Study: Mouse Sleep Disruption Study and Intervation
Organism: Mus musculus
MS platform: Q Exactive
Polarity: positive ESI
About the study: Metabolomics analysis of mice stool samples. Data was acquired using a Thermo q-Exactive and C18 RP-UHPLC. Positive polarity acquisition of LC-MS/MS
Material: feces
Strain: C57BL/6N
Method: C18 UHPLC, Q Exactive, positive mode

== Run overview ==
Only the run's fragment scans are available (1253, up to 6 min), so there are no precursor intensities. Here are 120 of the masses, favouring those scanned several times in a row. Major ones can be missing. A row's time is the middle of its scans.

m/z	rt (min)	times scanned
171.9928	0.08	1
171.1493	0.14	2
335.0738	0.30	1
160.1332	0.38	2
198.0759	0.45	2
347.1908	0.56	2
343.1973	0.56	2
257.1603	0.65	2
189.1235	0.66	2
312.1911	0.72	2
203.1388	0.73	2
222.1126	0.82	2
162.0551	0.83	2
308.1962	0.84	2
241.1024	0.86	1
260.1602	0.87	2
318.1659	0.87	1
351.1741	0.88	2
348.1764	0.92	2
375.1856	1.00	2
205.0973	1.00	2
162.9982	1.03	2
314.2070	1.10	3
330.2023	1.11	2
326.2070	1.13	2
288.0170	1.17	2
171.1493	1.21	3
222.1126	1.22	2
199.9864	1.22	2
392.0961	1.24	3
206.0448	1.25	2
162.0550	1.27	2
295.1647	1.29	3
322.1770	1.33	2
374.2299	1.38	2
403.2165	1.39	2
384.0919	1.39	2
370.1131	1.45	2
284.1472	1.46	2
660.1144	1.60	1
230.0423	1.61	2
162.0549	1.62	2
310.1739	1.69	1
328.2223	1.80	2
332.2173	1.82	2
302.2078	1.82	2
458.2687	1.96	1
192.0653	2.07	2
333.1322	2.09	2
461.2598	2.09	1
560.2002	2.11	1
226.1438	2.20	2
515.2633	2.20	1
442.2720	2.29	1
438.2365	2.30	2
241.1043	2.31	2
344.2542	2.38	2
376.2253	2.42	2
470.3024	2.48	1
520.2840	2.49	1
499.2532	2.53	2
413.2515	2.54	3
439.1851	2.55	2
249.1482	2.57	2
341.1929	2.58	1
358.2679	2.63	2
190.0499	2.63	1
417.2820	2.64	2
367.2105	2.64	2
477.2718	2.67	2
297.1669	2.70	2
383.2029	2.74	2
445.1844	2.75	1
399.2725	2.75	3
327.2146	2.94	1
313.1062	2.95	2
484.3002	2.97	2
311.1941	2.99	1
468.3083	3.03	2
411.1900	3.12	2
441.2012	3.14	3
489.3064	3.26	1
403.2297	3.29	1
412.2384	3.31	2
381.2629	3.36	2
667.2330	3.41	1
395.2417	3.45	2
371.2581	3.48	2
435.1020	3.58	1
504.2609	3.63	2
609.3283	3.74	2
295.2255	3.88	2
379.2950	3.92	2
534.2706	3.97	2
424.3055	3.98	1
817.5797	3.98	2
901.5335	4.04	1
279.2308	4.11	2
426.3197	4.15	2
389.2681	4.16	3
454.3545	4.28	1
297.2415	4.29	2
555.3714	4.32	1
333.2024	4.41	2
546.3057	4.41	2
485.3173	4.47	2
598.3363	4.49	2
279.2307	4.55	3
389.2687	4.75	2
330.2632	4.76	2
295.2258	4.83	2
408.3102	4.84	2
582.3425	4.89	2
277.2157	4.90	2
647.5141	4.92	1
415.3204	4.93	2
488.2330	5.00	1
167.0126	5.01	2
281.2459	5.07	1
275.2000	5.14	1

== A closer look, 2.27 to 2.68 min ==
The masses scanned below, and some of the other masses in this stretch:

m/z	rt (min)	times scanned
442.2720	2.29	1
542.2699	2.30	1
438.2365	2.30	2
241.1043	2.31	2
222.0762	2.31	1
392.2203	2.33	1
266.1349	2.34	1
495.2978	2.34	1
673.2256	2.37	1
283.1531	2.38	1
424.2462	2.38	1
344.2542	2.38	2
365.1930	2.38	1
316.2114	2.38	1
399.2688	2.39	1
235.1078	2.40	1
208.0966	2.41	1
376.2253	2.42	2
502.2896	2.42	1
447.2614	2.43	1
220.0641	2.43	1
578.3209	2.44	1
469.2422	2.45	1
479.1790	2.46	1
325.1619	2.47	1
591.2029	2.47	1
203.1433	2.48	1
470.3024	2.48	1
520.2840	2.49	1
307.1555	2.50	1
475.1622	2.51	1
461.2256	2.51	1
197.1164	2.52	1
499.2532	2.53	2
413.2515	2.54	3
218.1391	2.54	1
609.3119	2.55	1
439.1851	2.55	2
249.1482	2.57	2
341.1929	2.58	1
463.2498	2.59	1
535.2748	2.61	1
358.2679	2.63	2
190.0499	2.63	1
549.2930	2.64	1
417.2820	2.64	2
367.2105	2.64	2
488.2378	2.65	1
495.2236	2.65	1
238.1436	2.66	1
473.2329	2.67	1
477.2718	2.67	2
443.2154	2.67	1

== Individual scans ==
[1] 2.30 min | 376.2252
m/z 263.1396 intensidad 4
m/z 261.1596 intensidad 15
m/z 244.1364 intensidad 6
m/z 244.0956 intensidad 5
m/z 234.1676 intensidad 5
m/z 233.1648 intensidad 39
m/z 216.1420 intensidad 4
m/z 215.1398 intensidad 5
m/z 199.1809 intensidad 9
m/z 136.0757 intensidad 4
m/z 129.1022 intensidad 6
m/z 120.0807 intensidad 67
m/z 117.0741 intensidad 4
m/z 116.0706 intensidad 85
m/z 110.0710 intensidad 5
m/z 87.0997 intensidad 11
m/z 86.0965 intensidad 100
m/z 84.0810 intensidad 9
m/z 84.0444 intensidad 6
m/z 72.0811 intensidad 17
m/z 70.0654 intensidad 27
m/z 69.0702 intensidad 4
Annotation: [M+H]+ of C20H29N3O4; a weak lead is Leu-Phe-Pro, CC(C)CC(N)C(=O)NC(Cc1ccccc1)C(=O)N1CCCC1C(=O)O or something close to it. Estimated probability 0.52.
Chance of each structure for C20H29N3O4 [M+H]+: Leu-Phe-Pro, CC(C)CC(N)C(=O)NC(Cc1ccccc1)C(=O)N1CCCC1C(=O)O 0.25; Ile-Phe-Pro, CCC(C)C(N)C(=O)NC(Cc1ccccc1)C(=O)N1CCCC1C(=O)O 0.09; Phe-Leu-Pro, CC(C)CC(NC(=O)C(N)Cc1ccccc1)C(=O)N1CCCC1C(=O)O 0.04; Phe-Ile-Pro, CCC(C)C(NC(=O)C(N)Cc1ccccc1)C(=O)N1CCCC1C(=O)O 0.04; other 0.58
Fragment ions: 69.0702: C5H9+; 70.0654: C4H8N+; 72.0811: C4H10N+; 84.0444: C4H6NO+; 84.0810: C5H10N+; 86.0965: C5H12N+; 110.0710: C5H8N3+; 116.0706: C5H10NO2+; 120.0807: C8H10N+; 129.1022: C6H13N2O+; 136.0757: C8H10NO+; 199.1809: C11H23N2O+ (C9H7NO3 lost); 215.1398: C10H19N2O3+ (C10H11NO lost); 233.1648: C14H21N2O+ (C6H9NO3 lost); 244.0956: C14H14NO3+ (C6H16N2O lost); 261.1596: C15H21N2O2+ (C5H9NO2 lost); 263.1396: C14H19N2O3+ (C6H11NO lost)

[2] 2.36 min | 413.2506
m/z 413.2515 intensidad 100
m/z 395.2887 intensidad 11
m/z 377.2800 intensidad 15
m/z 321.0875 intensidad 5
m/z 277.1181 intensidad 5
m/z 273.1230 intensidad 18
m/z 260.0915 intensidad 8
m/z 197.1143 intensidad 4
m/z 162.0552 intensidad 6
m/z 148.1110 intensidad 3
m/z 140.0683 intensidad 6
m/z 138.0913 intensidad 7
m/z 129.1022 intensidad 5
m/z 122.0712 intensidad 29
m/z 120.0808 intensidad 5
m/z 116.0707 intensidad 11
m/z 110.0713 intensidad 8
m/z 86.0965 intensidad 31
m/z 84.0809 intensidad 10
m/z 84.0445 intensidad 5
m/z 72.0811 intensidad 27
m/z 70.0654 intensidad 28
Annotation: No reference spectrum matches. No formula scored well. Low-mass fragments fit 120.0808 C8H10N+, 116.0707 C5H10NO2+, 86.0965 C5H12N+, 84.0809 C5H10N+, 84.0445 C4H6NO+, 72.0811 C4H10N+, 70.0654 C4H8N+.

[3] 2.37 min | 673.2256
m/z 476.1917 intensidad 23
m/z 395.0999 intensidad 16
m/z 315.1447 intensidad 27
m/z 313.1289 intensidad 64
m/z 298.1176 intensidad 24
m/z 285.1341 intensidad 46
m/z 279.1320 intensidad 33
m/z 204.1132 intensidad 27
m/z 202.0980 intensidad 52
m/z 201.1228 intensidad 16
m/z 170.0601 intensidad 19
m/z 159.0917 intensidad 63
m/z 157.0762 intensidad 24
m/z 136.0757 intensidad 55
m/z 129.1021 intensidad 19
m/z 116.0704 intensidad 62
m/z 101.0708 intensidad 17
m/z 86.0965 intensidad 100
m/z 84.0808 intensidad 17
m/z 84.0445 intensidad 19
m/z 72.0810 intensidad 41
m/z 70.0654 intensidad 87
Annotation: Ion C30H37N6O10S+, likely [M+H]+ of C30H36N6O10S; structure open. Estimated probability 0.78.
Fragment ions: 70.0654: C4H8N+; 72.0810: C4H10N+; 84.0445: C4H6NO+; 84.0808: C5H10N+; 86.0965: C5H12N+; 101.0708: C4H9N2O+; 116.0704: C5H10NO2+; 129.1021: C6H13N2O+; 136.0757: C8H10NO+; 157.0762: C10H9N2+; 159.0917: C10H11N2+; 201.1228: C9H17N2O3+; 202.0980: C11H12N3O+; 204.1132: C11H14N3O+

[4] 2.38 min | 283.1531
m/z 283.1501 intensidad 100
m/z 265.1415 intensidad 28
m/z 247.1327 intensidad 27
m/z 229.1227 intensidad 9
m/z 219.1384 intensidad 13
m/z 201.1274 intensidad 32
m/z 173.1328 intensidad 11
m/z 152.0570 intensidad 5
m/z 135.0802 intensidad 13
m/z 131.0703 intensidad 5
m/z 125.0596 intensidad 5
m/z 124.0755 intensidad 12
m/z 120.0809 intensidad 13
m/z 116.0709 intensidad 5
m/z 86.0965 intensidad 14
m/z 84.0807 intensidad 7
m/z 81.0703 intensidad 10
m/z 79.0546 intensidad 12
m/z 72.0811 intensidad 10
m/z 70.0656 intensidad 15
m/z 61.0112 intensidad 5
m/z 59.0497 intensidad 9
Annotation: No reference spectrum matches. No formula scored well. Losses from the precursor: H2O to 265.1415, 2 H2O to 247.1327, 3 H2O to 229.1227, CH2O2 + H2O to 219.1384. Low-mass fragments fit 173.1328 C13H17+, 120.0809 C8H10N+, 116.0709 C5H10NO2+, 86.0965 C5H12N+, 84.0807 C5H10N+, 81.0703 C6H9+, 79.0546 C6H7+, 72.0811 C4H10N+, 70.0656 C4H8N+, 59.0497 C3H7O+.

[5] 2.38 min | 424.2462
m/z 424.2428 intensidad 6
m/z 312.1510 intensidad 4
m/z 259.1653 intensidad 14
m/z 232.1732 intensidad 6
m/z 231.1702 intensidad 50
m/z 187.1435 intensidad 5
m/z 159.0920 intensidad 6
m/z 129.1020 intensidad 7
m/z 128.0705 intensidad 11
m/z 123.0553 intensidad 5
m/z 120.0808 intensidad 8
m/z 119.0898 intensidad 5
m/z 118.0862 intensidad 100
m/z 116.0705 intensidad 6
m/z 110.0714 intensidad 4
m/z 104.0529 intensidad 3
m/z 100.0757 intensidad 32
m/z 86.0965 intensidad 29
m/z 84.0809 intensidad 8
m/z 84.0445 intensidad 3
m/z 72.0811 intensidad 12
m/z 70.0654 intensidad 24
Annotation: Best ion formula, uncertain: C21H34N3O6+. A better scan would help confirm this. Estimated probability 0.74.
Fragment ions: 70.0654: C4H8N+; 72.0811: C4H10N+; 84.0809: C5H10N+; 86.0965: C5H12N+; 100.0757: C5H10NO+; 116.0705: C5H10NO2+; 118.0862: C5H12NO2+; 120.0808: C8H10N+; 123.0553: C6H7N2O+; 128.0705: C6H10NO2+; 129.1020: C6H13N2O+; 159.0920: C10H11N2+; 187.1435: C9H19N2O2+; 231.1702: C11H23N2O3+ (C10H11NO3 lost); 259.1653: C12H23N2O4+ (C9H11NO2 lost); 424.2428: C21H34N3O6+ precursor

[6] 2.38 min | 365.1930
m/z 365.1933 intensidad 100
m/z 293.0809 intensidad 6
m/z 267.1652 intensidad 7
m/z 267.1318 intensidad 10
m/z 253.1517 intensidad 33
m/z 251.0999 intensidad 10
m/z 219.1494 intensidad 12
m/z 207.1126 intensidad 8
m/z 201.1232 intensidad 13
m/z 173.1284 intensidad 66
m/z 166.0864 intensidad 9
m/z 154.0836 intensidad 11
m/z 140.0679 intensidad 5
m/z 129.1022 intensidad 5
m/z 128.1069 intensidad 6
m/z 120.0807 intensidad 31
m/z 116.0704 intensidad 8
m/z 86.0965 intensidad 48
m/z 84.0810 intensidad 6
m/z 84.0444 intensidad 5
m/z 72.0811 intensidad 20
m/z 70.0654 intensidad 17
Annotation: Best ion formula, uncertain: C15H29N2O8+. The call may need more than this one scan. Estimated probability 0.71.
Fragment ions: 70.0654: C4H8N+; 72.0811: C4H10N+; 84.0444: C4H6NO+; 84.0810: C5H10N+; 86.0965: C5H12N+; 116.0704: C5H10NO2+; 120.0807: C8H10N+; 128.1069: C7H14NO+; 129.1022: C6H13N2O+; 166.0864: C9H12NO2+; 173.1284: C8H17N2O2+ (C7H12O6 lost); 201.1232: C9H17N2O3+ (C6H12O5 lost); 219.1494: C13H19N2O+; 365.1933: C15H29N2O8+ precursor

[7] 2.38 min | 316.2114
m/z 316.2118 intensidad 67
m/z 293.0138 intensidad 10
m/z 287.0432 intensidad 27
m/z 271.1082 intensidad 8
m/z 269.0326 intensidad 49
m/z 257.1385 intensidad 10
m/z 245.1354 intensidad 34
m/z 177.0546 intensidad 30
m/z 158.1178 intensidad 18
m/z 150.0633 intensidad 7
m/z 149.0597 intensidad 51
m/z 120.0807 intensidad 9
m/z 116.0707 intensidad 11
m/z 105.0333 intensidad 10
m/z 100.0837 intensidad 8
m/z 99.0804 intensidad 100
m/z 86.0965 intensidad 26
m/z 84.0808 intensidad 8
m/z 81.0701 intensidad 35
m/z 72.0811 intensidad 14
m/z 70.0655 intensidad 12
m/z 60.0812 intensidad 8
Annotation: Ion C16H30NO5+, likely [M+H]+ of C16H29NO5; structure open. Estimated probability 0.72.
Fragment ions: 60.0812: C3H10N+; 70.0655: C4H8N+; 72.0811: C4H10N+; 81.0701: C6H9+; 84.0808: C5H10N+; 86.0965: C5H12N+; 99.0804: C6H11O+; 105.0333: C7H5O+; 116.0707: C5H10NO2+; 120.0807: C8H10N+; 149.0597: C9H9O2+; 158.1178: C8H16NO2+ (C8H14O3 lost); 257.1385: C13H21O5+ (C3H9N lost); 316.2118: C16H30NO5+ precursor

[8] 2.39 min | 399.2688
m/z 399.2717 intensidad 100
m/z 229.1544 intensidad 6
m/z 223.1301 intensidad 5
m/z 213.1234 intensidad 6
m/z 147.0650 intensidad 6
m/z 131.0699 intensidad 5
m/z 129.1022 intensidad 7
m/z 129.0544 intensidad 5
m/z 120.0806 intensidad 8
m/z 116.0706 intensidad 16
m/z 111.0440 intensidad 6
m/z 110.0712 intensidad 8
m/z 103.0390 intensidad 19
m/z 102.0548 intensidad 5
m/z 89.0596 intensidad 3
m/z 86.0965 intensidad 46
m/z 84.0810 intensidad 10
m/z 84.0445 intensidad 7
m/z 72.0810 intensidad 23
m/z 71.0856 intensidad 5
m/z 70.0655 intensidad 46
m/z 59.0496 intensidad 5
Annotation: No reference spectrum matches. No formula scored well. Low-mass fragments fit 120.0806 C8H10N+, 116.0706 C5H10NO2+, 103.0390 C4H7O3+, 102.0548 C4H8NO2+, 89.0596 C4H9O2+, 86.0965 C5H12N+, 84.0810 C5H10N+, 84.0445 C4H6NO+, 72.0810 C4H10N+, 71.0856 C5H11+, 70.0655 C4H8N+, 59.0496 C3H7O+.

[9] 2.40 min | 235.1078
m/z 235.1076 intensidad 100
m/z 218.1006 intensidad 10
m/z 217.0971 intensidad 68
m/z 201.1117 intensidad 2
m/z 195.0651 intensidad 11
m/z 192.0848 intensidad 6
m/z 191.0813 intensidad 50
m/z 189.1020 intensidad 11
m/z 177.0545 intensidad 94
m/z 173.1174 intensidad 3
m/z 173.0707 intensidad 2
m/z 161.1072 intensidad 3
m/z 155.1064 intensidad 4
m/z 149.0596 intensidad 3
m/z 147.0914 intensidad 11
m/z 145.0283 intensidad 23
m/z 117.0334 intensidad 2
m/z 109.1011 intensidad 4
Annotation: [M+H]+ of C12H14N2O3; best candidate, uncertain: 4-(2-hydroxyethyl)-6,7-dimethyl-1H-quinoxaline-2,3-dione, Cc1cc2[nH]c(=O)c(=O)n(CCO)c2cc1C. Estimated probability 0.60.
Chance of each structure for C12H14N2O3 [M+H]+: 4-(2-hydroxyethyl)-6,7-dimethyl-1H-quinoxaline-2,3-dione, Cc1cc2[nH]c(=O)c(=O)n(CCO)c2cc1C 0.60; 6-methyl-4-morpholin-4-yl-1H-furo[3,4-c]pyridin-3-one, Cc1cc2c(c(N3CCOCC3)n1)C(=O)OC2 0.06; other 0.34
Fragment ions: 109.1011: C8H13+ (C4H2N2O3 lost); 145.0283: C9H5O2+ (C3H10N2O lost); 147.0914: C9H11N2+ (C3H4O3 lost); 177.0545: C10H9O3+ (C2H6N2 lost); 189.1020: C11H13N2O+ (CH2O2 lost); 191.0813: C10H11N2O2+ (C2H4O lost); 217.0971: C12H13N2O2+ (H2O lost); 235.1076: C12H15N2O3+ precursor

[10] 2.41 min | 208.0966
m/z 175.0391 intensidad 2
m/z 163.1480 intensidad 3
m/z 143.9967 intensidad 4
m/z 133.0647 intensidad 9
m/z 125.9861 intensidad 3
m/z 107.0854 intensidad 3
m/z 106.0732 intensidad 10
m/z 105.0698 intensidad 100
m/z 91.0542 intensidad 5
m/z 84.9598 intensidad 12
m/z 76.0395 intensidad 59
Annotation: Level 2: Phenylpropionylglycine | C11H13NO3 | [M+H]+ | O=C(O)CNC(=O)CCc1ccccc1.
Fragment ions: 76.0395: C2H6NO2+ (C9H8O lost); 91.0542: C7H7+ benzyl/tropylium; 105.0698: C8H9+ (piece *CCc1ccccc1); 107.0854: C8H11+ (piece *CCc1ccccc1); 133.0647: C9H9O+ (piece *C(=O)CCc1ccccc1)

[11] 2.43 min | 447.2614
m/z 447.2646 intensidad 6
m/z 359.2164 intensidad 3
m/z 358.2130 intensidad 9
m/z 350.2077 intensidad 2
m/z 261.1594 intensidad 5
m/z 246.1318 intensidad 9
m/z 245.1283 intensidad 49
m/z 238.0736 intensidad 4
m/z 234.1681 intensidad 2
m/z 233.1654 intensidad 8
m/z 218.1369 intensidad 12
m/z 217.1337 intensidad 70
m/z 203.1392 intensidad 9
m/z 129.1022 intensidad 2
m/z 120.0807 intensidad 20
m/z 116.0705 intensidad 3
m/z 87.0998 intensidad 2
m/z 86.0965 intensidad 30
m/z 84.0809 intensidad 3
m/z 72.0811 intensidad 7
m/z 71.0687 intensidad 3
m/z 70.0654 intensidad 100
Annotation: Ion C23H35N4O5+, likely [M+H]+ of C23H34N4O5; structure open. Estimated probability 0.96.
Chance of each structure for C23H34N4O5 [M+H]+: CC(C)CC(NC(=O)C1CCCN1C(=O)C(N)Cc1ccccc1)C(=O)NC(C)C(=O)O (in silico) 0.15; CCC(C)C(NC(=O)C1CCCN1C(=O)C(N)Cc1ccccc1)C(=O)NC(C)C(=O)O (in silico) 0.05; other 0.80
Fragment ions: 70.0654: C4H8N+; 72.0811: C4H10N+; 86.0965: C5H12N+; 120.0807: C8H10N+; 203.1392: C9H19N2O3+; 217.1337: C13H17N2O+; 233.1654: C14H21N2O+; 245.1283: C14H17N2O2+; 261.1594: C15H21N2O2+ (C8H14N2O3 lost); 358.2130: C20H28N3O3+ (C3H7NO2 lost); 447.2646: C23H35N4O5+ precursor

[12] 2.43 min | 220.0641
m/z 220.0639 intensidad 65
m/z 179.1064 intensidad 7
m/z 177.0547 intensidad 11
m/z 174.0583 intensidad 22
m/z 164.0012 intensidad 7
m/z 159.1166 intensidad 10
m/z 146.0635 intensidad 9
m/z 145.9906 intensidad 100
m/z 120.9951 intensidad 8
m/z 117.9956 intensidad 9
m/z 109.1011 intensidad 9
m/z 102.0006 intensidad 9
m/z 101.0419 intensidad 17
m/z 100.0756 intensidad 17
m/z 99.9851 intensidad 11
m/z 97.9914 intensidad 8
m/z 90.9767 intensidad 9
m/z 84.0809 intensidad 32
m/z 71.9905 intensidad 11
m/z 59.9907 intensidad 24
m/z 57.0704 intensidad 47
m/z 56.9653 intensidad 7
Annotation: Ion C8H14NO4S+, likely [M+H]+ of C8H13NO4S; structure open. Estimated probability 0.88.
Fragment ions: 57.0704: C4H9+ (C4H5NO4S lost); 59.9907: CH2NS+ (C7H12O4 lost); 71.9905: C2H2NS+ (C6H12O4 lost); 84.0809: C5H10N+ (C3H4O4S lost); 99.9851: C3H2NOS+ (C5H12O3 lost); 100.0756: C5H10NO+ (C3H4O3S lost); 101.0419: C5H9S+ (C3H5NO4 lost); 102.0006: C3H4NOS+ (C5H10O3 lost); 109.1011: C8H13+ (HNO4S lost); 117.9956: C3H4NO2S+ (C5H10O2 lost); 120.9951: C3H5O3S+ (C5H9NO lost); 145.9906: C4H4NO3S+ (C4H10O lost); 146.0635: C6H12NOS+ (C2H2O3 lost); 164.0012: C4H6NO4S+ (C4H8 lost); 174.0583: C7H12NO2S+ (CH2O2 lost); 220.0639: C8H14NO4S+ precursor

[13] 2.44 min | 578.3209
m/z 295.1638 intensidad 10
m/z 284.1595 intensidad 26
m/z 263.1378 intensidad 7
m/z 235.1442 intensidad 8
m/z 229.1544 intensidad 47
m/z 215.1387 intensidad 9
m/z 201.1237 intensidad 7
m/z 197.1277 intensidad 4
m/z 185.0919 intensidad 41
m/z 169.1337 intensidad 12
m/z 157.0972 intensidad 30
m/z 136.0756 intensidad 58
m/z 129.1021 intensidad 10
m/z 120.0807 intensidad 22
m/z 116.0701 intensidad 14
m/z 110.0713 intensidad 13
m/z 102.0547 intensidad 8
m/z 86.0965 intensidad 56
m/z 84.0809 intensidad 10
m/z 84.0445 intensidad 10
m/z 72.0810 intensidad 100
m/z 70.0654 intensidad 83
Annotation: Ion C28H44N5O8+, likely [M+H]+ of C28H43N5O8; structure open. Estimated probability 0.99.
Fragment ions: 70.0654: C4H8N+; 72.0810: C4H10N+; 84.0445: C4H6NO+; 84.0809: C5H10N+; 86.0965: C5H12N+; 102.0547: C4H8NO2+; 110.0713: C5H8N3+; 116.0701: C5H10NO2+; 120.0807: C8H10N+; 129.1021: C6H13N2O+; 136.0756: C8H10NO+; 157.0972: C7H13N2O2+; 169.1337: C9H17N2O+; 185.0919: C8H13N2O3+; 197.1277: C10H17N2O2+; 201.1237: C9H17N2O3+; 215.1387: C10H19N2O3+; 229.1544: C11H21N2O3+; 235.1442: C13H19N2O2+; 263.1378: C14H19N2O3+; 284.1595: C13H22N3O4+

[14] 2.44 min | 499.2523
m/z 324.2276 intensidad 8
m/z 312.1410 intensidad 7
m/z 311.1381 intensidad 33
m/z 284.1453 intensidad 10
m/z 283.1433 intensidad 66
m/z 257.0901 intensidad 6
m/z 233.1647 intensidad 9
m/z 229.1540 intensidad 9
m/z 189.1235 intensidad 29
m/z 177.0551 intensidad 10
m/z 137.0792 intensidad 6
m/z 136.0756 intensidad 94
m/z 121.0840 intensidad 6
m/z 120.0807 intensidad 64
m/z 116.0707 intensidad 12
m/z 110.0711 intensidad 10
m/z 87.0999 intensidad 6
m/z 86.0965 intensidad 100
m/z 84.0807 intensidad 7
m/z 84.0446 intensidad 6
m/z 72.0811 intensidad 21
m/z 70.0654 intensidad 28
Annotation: Ion C26H35N4O6+, likely [M+H]+ of C26H34N4O6; structure open. Estimated probability 0.99. Likely class: Polypeptides.
Chance of each structure for C26H34N4O6 [M+H]+: CCC(C)C(NC(=O)C(Cc1ccccc1)NC(=O)C(N)Cc1ccc(O)cc1)C(=O)NCC(=O)O (in silico) 0.15; other 0.85
Fragment ions: 70.0654: C4H8N+; 72.0811: C4H10N+; 84.0446: C4H6NO+; 84.0807: C5H10N+; 86.0965: C5H12N+; 110.0711: C5H8N3+; 116.0707: C5H10NO2+; 120.0807: C8H10N+; 136.0756: C8H10NO+; 177.0551: C10H9O3+; 189.1235: C8H17N2O3+; 229.1540: C11H21N2O3+; 233.1647: C14H21N2O+; 283.1433: C17H19N2O2+; 311.1381: C18H19N2O3+ (C8H16N2O3 lost); 324.2276: C17H30N3O3+ (C9H5NO3 lost)

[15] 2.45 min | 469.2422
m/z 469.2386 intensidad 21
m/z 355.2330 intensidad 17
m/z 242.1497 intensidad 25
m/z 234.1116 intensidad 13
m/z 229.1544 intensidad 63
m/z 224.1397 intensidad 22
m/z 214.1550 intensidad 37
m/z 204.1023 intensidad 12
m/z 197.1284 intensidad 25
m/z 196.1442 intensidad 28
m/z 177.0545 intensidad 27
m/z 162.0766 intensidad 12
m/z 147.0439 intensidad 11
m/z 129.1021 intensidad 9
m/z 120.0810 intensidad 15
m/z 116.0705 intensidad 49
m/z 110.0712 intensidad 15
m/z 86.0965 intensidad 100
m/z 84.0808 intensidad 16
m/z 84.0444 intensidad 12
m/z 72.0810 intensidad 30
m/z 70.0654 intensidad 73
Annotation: Appears at about the same time as scan 11, and together they fit one molecule, C23H34N4O5, as [M+H]+ there and [M+Na]+ here. The ion is then C23H34N4NaO5+.
Fragment ions: 70.0654: C4H8N+; 72.0810: C4H10N+; 84.0444: C4H6NO+; 84.0808: C5H10N+; 86.0965: C5H12N+; 110.0712: C5H8N3+; 116.0705: C5H10NO2+; 120.0810: C8H10N+; 129.1021: C6H13N2O+; 147.0439: C9H7O2+; 162.0766: C6H12NO4+; 177.0545: C10H9O3+; 196.1442: C10H18N3O+; 197.1284: C10H17N2O2+; 204.1023: C12H14NO2+; 214.1550: C10H20N3O2+; 229.1544: C11H21N2O3+; 234.1116: C13H16NO3+; 242.1497: C11H20N3O3+; 469.2386: C23H34N4NaO5+ precursor

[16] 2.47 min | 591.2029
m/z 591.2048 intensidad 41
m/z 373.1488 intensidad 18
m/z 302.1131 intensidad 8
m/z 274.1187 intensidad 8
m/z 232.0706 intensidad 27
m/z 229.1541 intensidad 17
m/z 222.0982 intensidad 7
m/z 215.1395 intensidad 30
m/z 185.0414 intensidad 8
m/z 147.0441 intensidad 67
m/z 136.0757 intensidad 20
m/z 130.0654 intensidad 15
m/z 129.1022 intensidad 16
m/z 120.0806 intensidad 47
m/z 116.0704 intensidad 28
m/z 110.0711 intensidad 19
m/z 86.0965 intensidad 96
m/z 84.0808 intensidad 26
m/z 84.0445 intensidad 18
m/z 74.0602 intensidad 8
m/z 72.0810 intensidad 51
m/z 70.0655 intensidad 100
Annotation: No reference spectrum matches. No formula scored well. Low-mass fragments fit 130.0654 C9H8N+, 120.0806 C8H10N+, 116.0704 C5H10NO2+, 86.0965 C5H12N+, 84.0808 C5H10N+, 84.0445 C4H6NO+, 74.0602 C3H8NO+, 72.0810 C4H10N+, 70.0655 C4H8N+.

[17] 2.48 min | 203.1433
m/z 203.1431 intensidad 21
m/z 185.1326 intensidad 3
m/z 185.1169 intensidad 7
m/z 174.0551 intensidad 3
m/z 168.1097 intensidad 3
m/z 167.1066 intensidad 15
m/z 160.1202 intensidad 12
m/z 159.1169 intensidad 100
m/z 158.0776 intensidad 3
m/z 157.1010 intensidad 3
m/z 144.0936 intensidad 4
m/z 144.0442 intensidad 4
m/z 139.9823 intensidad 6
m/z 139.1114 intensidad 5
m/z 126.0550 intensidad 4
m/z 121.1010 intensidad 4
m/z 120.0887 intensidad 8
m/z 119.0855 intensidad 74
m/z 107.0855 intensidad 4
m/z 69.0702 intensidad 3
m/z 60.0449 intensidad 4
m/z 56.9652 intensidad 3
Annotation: The ion is C14H19O+. Estimated probability 0.99.
Fragment ions: 119.0855: C9H11+ (C5H8O lost); 121.1010: C9H13+ (C5H6O lost); 139.1114: C9H15O+ (C5H4 lost); 159.1169: C12H15+ (C2H4O lost); 203.1431: C14H19O+ precursor

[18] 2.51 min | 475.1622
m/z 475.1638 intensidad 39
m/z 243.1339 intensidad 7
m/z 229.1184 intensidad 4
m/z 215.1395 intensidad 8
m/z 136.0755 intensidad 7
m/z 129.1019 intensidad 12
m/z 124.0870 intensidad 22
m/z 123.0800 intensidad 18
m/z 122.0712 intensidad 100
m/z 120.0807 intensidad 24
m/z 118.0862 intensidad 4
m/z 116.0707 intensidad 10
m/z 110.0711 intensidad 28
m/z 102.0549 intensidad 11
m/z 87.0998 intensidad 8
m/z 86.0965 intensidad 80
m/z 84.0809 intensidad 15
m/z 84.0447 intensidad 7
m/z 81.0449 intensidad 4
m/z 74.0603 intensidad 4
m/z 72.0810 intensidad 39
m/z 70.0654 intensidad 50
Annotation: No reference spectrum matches. No formula scored well. Low-mass fragments fit 120.0807 C8H10N+, 116.0707 C5H10NO2+, 102.0549 C4H8NO2+, 86.0965 C5H12N+, 84.0809 C5H10N+, 84.0447 C4H6NO+, 72.0810 C4H10N+, 70.0654 C4H8N+.

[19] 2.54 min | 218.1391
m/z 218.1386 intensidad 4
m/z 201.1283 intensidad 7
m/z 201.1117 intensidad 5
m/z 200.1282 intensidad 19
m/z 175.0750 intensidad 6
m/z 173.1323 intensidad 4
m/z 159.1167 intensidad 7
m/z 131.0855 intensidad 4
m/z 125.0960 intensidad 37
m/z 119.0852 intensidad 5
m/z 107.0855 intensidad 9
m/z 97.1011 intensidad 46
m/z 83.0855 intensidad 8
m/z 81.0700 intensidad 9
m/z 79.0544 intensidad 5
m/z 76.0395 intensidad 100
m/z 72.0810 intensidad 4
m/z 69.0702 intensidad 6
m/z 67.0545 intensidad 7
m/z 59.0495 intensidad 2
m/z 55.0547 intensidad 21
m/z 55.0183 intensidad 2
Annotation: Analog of 3-hydroxynonanoyl glycine (CCCCCCC(O)CC(=O)NCC(=O)O); mass difference -14.0157, -CH2. Formula C10H19NO4, [M+H]+. Probably one CH2 fewer (demethylated form or lower homolog); the site is not known. Treat the relationship as a lead only.
Fragment ions: 55.0183: C3H3O+ (C7H17NO3 lost); 55.0547: C4H7+ (C6H13NO4 lost); 67.0545: C5H7+ (C5H13NO4 lost); 69.0702: C5H9+ (C5H11NO4 lost); 76.0395: C2H6NO2+ (C8H14O2 lost); 79.0544: C6H7+; 81.0700: C6H9+ (C4H11NO4 lost); 83.0855: C6H11+ (C4H9NO4 lost); 97.1011: C7H13+ (C3H7NO4 lost); 107.0855: C8H11+; 125.0960: C8H13O+ (C2H7NO3 lost); 200.1282: C10H18NO3+ (H2O lost); 218.1386: C10H20NO4+ precursor

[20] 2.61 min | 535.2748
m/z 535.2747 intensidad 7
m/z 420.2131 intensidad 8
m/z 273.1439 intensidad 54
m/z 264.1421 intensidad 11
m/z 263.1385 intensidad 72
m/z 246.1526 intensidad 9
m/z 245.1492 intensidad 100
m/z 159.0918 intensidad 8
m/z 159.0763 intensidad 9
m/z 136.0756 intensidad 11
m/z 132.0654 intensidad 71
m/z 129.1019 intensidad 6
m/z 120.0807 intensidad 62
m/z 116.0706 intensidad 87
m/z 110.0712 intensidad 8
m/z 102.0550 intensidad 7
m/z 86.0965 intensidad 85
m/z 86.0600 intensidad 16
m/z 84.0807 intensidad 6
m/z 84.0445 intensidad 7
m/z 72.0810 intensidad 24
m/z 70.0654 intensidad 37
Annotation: Ion C26H39N4O8+, likely [M+H]+ of C26H38N4O8; structure open. Estimated probability 0.94.
Fragment ions: 70.0654: C4H8N+; 72.0810: C4H10N+; 84.0445: C4H6NO+; 84.0807: C5H10N+; 86.0600: C4H8NO+; 86.0965: C5H12N+; 102.0550: C4H8NO2+; 110.0712: C5H8N3+; 116.0706: C5H10NO2+; 120.0807: C8H10N+; 129.1019: C6H13N2O+; 132.0654: C5H10NO3+; 136.0756: C8H10NO+; 159.0763: C6H11N2O3+; 159.0918: C10H11N2+; 245.1492: C11H21N2O4+; 263.1385: C14H19N2O3+; 273.1439: C12H21N2O5+; 420.2131: C21H30N3O6+ (C5H9NO2 lost); 535.2747: C26H39N4O8+ precursor

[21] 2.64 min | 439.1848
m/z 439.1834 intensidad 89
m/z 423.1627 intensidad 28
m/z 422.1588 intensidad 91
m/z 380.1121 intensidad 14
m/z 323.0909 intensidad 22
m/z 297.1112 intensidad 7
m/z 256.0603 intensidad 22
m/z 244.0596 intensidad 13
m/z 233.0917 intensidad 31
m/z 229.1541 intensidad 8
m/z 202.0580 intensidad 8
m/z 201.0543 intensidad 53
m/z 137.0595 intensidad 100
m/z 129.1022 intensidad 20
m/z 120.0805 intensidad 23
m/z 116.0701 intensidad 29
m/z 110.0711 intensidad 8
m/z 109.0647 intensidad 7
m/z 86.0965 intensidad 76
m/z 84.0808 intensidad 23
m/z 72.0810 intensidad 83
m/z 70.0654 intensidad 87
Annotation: Ion C24H27N2O6+, likely [M+H]+ of C24H26N2O6; structure open. A better scan would help confirm this. Estimated probability 0.78.
Fragment ions: 70.0654: C4H8N+; 72.0810: C4H10N+; 84.0808: C5H10N+; 86.0965: C5H12N+; 109.0647: C7H9O+; 116.0701: C5H10NO2+; 120.0805: C8H10N+; 129.1022: C6H13N2O+; 137.0595: C8H9O2+; 201.0543: C12H9O3+; 233.0917: C12H13N2O3+; 244.0596: C13H10NO4+ (C11H17NO2 lost); 256.0603: C14H10NO4+ (C10H17NO2 lost); 297.1112: C18H17O4+ (C6H10N2O2 lost); 323.0909: C19H15O5+ (C5H12N2O lost); 380.1121: C21H18NO6+ (C3H9N lost); 422.1588: C24H24NO6+ (NH3 lost); 439.1834: C24H27N2O6+ precursor

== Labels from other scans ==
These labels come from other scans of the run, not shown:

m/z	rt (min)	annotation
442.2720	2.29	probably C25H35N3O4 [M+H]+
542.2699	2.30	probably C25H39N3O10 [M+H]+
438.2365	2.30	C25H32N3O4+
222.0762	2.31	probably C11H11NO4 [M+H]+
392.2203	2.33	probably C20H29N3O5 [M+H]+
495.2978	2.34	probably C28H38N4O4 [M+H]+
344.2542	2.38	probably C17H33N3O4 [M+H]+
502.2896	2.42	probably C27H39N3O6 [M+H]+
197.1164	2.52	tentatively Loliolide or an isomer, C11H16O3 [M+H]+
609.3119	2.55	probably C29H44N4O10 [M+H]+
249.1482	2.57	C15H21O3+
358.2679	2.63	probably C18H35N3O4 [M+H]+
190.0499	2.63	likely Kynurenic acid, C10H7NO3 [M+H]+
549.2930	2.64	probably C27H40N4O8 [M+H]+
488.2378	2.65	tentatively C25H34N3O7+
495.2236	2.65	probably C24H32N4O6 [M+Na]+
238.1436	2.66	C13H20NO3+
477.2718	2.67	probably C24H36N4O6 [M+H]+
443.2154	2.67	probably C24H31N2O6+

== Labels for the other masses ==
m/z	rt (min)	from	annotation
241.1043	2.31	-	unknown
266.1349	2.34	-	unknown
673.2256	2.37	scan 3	probably C30H36N6O10S [M+H]+
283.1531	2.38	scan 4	unknown
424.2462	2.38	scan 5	tentatively C21H34N3O6+
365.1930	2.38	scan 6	tentatively C15H29N2O8+
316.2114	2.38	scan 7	probably C16H29NO5 [M+H]+
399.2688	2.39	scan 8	unknown
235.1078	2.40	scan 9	tentatively 4-(2-hydroxyethyl)-6,7-dimethyl-1H-quinoxaline-2,3-dione, C12H14N2O3 [M+H]+
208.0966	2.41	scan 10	putatively Phenylpropionylglycine, C11H13NO3 [M+H]+
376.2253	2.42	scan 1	tentatively Leu-Phe-Pro or an isomer, C20H29N3O4 [M+H]+
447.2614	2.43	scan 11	probably C23H34N4O5 [M+H]+
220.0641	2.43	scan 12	probably C8H13NO4S [M+H]+
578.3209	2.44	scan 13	probably C28H43N5O8 [M+H]+
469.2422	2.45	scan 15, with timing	probably [M+Na]+ of the molecule that gives 447.2614 (C23H34N4O5)
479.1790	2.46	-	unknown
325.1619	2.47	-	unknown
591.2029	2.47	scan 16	unknown
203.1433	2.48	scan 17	C14H19O+
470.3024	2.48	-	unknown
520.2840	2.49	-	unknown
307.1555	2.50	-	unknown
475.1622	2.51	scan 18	unknown
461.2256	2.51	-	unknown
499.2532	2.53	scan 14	probably C26H34N4O6 [M+H]+
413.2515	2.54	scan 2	unknown
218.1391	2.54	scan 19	probably C10H19NO4 [M+H]+
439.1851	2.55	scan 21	probably C24H26N2O6 [M+H]+
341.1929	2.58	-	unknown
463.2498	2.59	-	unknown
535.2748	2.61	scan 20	probably C26H38N4O8 [M+H]+
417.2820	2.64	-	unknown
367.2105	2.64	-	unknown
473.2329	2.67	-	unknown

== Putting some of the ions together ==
- At 2.43 min, 2 masses probably come from one molecule, C23H34N4O5: 447.2614 [M+H]+ and 469.2422 [M+Na]+.